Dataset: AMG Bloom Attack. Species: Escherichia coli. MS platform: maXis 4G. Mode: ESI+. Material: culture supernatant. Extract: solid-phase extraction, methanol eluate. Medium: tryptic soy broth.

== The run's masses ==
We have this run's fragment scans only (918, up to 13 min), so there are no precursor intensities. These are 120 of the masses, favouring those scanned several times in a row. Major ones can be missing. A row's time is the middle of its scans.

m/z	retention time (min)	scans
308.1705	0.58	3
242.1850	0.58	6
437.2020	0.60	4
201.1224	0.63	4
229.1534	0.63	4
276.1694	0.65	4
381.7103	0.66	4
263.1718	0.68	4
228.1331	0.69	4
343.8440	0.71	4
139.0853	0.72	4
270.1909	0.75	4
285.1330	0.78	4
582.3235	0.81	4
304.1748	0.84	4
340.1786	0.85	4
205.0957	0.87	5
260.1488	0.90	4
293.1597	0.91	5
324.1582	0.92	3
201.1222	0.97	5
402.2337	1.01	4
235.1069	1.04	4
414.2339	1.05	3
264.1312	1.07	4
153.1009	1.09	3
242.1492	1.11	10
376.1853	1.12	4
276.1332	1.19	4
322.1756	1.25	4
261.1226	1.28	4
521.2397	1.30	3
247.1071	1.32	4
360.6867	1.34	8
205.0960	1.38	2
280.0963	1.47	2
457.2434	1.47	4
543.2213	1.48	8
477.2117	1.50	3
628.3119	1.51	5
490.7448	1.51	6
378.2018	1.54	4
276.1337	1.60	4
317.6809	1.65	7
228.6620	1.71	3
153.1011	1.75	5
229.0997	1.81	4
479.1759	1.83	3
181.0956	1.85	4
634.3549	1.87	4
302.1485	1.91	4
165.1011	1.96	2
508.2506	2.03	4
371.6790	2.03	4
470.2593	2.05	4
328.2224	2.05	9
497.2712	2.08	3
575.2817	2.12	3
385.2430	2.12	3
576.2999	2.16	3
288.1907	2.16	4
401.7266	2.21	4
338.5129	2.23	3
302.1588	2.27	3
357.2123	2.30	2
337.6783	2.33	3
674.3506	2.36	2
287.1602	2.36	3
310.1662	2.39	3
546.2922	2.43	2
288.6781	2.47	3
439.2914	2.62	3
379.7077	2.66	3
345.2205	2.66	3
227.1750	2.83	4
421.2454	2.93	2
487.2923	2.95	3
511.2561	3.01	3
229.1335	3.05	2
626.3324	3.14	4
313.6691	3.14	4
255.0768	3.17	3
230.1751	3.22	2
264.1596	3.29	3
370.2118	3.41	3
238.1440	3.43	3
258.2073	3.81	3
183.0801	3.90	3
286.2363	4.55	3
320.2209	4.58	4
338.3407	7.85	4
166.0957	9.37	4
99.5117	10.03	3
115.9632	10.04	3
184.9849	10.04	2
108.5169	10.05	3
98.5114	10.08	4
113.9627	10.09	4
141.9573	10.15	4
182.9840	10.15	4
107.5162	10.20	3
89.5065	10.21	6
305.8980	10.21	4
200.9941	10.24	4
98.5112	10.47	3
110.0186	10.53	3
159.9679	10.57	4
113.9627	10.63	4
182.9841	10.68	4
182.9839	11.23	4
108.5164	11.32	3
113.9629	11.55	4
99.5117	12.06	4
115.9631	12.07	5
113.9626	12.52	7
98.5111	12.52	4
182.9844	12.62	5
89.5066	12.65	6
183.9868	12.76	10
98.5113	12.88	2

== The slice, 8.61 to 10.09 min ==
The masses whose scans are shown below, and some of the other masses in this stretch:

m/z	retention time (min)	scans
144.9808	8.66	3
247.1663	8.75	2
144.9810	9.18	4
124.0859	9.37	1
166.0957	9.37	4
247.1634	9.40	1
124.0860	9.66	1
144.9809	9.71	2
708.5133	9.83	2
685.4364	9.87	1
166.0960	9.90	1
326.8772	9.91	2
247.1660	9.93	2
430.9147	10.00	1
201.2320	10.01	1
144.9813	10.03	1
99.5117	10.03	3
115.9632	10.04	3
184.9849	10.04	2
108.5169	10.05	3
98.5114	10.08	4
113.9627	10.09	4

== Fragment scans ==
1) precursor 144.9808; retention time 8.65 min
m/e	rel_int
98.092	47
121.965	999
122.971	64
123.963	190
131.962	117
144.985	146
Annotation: Reads as inorganic or metal-containing ion. A better scan would help confirm this. Estimated probability 0.78.

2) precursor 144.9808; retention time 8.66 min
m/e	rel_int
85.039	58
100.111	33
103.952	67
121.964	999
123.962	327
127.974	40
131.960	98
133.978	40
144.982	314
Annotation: Reads as inorganic or metal-containing ion. Estimated probability 0.80.

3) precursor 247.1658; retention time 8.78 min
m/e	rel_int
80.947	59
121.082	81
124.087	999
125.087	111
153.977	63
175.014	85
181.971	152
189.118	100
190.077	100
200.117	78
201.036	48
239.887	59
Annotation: Ion formula C12H19N6+; adduct and structure open. A better scan would help confirm this. Estimated probability 0.97.
Annotated peaks: 124.087 C6H10N3+ (loss of C6H9N3)

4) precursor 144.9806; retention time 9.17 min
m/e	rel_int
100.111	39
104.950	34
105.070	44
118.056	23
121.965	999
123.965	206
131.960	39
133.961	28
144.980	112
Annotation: Reads as inorganic or metal-containing ion. A better scan would help confirm this. Estimated probability 0.77.

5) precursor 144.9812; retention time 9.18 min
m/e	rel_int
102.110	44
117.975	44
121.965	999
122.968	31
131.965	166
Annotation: Reads as inorganic or metal-containing ion. Estimated probability 0.80.

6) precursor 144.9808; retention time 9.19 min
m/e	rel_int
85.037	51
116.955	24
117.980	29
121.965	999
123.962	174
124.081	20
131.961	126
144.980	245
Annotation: Reads as inorganic or metal-containing ion. Estimated probability 0.80.

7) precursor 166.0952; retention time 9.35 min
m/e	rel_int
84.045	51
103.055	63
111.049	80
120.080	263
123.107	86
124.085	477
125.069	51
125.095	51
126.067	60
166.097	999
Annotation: C8H12N3O+; most likely C8H11N3O as [M+H]+. No structure assigned. Estimated probability 0.84.
Annotated peaks: 166.097 C8H12N3O+ (precursor) | 126.067 C5H8N3O+ (loss of C3H4) | 125.069 C6H9N2O+ (loss of C2H3N) | 124.085 C6H10N3+ (loss of C2H2O) | 84.045 C4H6NO+ (loss of C4H6N2)

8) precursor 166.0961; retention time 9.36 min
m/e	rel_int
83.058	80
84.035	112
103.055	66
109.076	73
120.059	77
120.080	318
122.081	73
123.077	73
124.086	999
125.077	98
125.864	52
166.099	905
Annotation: Mass differences fit C2H2O to 124.086. Small ions: 122.081 C4H12NO3+, 109.076 C6H9N2+. Tentative formulas, best first: C8H12N3O+ 0.20. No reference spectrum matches.

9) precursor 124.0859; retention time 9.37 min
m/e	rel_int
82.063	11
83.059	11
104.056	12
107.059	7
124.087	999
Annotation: Ion formula C6H10N3+; adduct and structure open. A better scan would help confirm this.

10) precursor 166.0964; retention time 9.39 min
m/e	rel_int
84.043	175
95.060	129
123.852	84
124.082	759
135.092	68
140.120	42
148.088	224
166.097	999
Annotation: C8H12N3O+; most likely C8H11N3O as [M+H]+. No structure assigned.

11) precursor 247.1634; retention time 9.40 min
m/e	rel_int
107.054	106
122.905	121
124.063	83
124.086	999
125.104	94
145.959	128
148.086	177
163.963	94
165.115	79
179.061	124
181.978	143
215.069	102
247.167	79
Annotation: Tentative composition C11H23N2O4+. A better scan would help confirm this. Some main peaks are unassigned, so the spectrum may be mixed.

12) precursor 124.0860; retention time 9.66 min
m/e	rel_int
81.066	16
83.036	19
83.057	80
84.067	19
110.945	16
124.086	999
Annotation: Ion formula C6H10N3+; adduct and structure open. A better scan would help confirm this.

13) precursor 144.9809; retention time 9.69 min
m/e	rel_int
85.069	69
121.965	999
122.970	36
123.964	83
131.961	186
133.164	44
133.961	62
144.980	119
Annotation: Reads as inorganic or metal-containing ion. A better scan would help confirm this. Estimated probability 0.77.

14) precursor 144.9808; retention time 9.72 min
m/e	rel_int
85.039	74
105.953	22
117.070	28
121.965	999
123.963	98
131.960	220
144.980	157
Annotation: Reads as inorganic or metal-containing ion. A better scan would help confirm this. Estimated probability 0.78.

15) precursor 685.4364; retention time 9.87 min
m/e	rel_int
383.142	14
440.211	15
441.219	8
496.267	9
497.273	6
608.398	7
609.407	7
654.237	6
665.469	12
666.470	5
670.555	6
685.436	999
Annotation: [M+Na]+ of C42H63O4P, probably Tris(2,4-di-tert-butylphenyl)phosphate, CC(C)(C)c1ccc(OP(=O)(Oc2ccc(C(C)(C)C)cc2C(C)(C)C)Oc2ccc(C(C)(C)C)cc2C(C)(C)C)c(C(C)(C)C)c1. This ion alone may not settle the call. Estimated probability 0.71.
Annotated peaks: 685.436 C42H63NaO4P+ (precursor) | 497.273 C28H43NaO4P+ (loss of C14H20) | 383.142 C22H24O4P+

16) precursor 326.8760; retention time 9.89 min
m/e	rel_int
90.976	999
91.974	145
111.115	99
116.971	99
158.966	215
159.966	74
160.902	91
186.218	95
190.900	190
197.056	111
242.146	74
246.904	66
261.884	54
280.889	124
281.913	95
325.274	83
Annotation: Probably not a sample metabolite as such: salt cluster ion, C2H6O6Cl2Na4K+. A better scan would help confirm this. Estimated probability 0.92.

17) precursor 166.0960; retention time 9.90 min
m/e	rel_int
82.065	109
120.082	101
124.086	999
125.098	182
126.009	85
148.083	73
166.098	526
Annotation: Tentative composition C8H12N3O+. A better scan would help confirm this. Estimated probability 0.65.
Annotated peaks: 166.098 C8H12N3O+ (precursor) | 124.086 C6H10N3+ (loss of C2H2O) | 82.065 C5H8N+ (loss of C3H4N2O)

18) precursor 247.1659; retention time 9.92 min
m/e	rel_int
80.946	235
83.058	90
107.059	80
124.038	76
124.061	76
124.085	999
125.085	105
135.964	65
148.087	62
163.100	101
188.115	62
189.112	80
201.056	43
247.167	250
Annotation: Ion formula C12H19N6+; adduct and structure open. A better scan would help confirm this. Estimated probability 0.91.
Annotated peaks: 247.167 C12H19N6+ (precursor) | 189.112 C10H13N4+ (loss of C2H6N2) | 148.087 C8H10N3+ (loss of C4H9N3) | 124.085 C6H10N3+ (loss of C6H9N3) | 107.059 C6H7N2+ (loss of C6H12N4)

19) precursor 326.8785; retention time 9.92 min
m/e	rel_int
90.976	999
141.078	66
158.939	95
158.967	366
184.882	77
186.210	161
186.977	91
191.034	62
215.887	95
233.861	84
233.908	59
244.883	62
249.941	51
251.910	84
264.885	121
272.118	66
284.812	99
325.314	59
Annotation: Probably not a sample metabolite as such: salt cluster ion, C2H6O6Cl2Na4K+. A better scan would help confirm this. Estimated probability 0.92.

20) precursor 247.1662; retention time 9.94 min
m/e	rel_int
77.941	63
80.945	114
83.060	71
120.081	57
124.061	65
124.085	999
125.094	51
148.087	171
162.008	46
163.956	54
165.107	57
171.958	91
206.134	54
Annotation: Tentative composition C12H19N6+. Estimated probability 0.74.
Annotated peaks: 148.087 C8H10N3+ (loss of C4H9N3) | 124.085 C6H10N3+ (loss of C6H9N3) | 120.081 C8H10N+ (loss of C4H9N5) | 83.060 C4H7N2+ (loss of C8H12N4)

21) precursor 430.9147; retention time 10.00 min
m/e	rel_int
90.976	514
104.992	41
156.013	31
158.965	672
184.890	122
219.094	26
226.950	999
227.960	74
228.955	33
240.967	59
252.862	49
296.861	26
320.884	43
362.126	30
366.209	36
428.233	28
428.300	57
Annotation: Reads as salt cluster ion. Estimated probability 0.80.

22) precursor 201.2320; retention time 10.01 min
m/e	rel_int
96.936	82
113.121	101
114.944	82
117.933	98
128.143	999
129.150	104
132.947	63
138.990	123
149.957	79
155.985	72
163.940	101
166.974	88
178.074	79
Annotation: C12H29N2+; most likely C12H28N2 as [M+H]+. No structure assigned. Estimated probability 0.76. Likely class: Organonitrogen compounds.
Annotated peaks: 128.143 C8H18N+ (loss of C4H11N)

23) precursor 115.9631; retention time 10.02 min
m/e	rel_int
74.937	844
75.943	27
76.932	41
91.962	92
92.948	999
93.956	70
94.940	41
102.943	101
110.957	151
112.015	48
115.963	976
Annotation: Reads as inorganic or metal-containing ion. Estimated probability 0.80.

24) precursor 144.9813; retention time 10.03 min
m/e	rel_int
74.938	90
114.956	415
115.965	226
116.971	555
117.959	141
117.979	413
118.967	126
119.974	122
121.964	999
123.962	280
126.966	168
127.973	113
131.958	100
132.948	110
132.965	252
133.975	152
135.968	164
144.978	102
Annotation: Reads as inorganic or metal-containing ion. Estimated probability 0.80.

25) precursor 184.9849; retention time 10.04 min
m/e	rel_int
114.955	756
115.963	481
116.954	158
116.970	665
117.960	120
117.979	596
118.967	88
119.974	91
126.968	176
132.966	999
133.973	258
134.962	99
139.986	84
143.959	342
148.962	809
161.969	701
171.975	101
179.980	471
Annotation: Reads as inorganic or metal-containing ion. Estimated probability 0.80.

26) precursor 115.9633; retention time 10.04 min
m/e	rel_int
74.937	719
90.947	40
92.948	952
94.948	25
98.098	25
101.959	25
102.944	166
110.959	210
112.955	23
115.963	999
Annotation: Reads as inorganic or metal-containing ion. Estimated probability 0.80.

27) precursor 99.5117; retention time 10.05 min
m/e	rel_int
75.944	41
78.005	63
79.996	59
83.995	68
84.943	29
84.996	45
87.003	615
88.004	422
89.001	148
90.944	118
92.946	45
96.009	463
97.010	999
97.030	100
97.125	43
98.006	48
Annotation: No formula scored well. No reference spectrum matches.

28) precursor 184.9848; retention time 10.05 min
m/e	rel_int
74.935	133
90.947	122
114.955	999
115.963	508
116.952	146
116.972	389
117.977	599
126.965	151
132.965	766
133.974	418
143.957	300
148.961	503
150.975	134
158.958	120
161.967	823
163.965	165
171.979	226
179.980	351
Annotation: Reads as inorganic or metal-containing ion. Estimated probability 0.80.

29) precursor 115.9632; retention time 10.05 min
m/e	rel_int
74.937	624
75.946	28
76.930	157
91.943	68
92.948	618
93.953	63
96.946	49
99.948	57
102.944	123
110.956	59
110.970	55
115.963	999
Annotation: Reads as inorganic or metal-containing ion. Estimated probability 0.80.

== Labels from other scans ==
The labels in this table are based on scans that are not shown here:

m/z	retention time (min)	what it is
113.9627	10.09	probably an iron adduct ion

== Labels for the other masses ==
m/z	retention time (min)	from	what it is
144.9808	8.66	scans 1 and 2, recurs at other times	probably an inorganic or metal-containing ion (perhaps background, or a peak's tail)
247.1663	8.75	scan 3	probably C12H19N6+
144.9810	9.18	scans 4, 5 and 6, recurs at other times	probably an inorganic or metal-containing ion (perhaps background, or a peak's tail)
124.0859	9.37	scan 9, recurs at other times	probably C6H10N3+ (perhaps background, or a peak's tail)
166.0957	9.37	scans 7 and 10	probably C8H11N3O [M+H]+
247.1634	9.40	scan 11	tentatively C11H23N2O4+ (the spectrum may be mixed)
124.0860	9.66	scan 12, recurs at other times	probably C6H10N3+ (perhaps background, or a peak's tail)
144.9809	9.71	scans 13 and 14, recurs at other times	probably an inorganic or metal-containing ion (perhaps background, or a peak's tail)
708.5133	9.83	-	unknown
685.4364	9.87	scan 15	likely Tris(2,4-di-tert-butylphenyl)phosphate, C42H63O4P [M+Na]+, usually a lab contaminant
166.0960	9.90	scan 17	tentatively C8H12N3O+
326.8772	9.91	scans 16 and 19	probably a salt cluster ion
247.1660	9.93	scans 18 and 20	probably C12H19N6+
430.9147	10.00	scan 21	probably a salt cluster ion
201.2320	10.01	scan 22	probably C12H28N2 [M+H]+
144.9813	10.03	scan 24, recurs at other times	probably an inorganic or metal-containing ion (perhaps background, or a peak's tail)
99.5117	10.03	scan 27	unknown
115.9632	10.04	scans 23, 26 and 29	probably an inorganic or metal-containing ion
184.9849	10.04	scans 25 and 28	probably an inorganic or metal-containing ion
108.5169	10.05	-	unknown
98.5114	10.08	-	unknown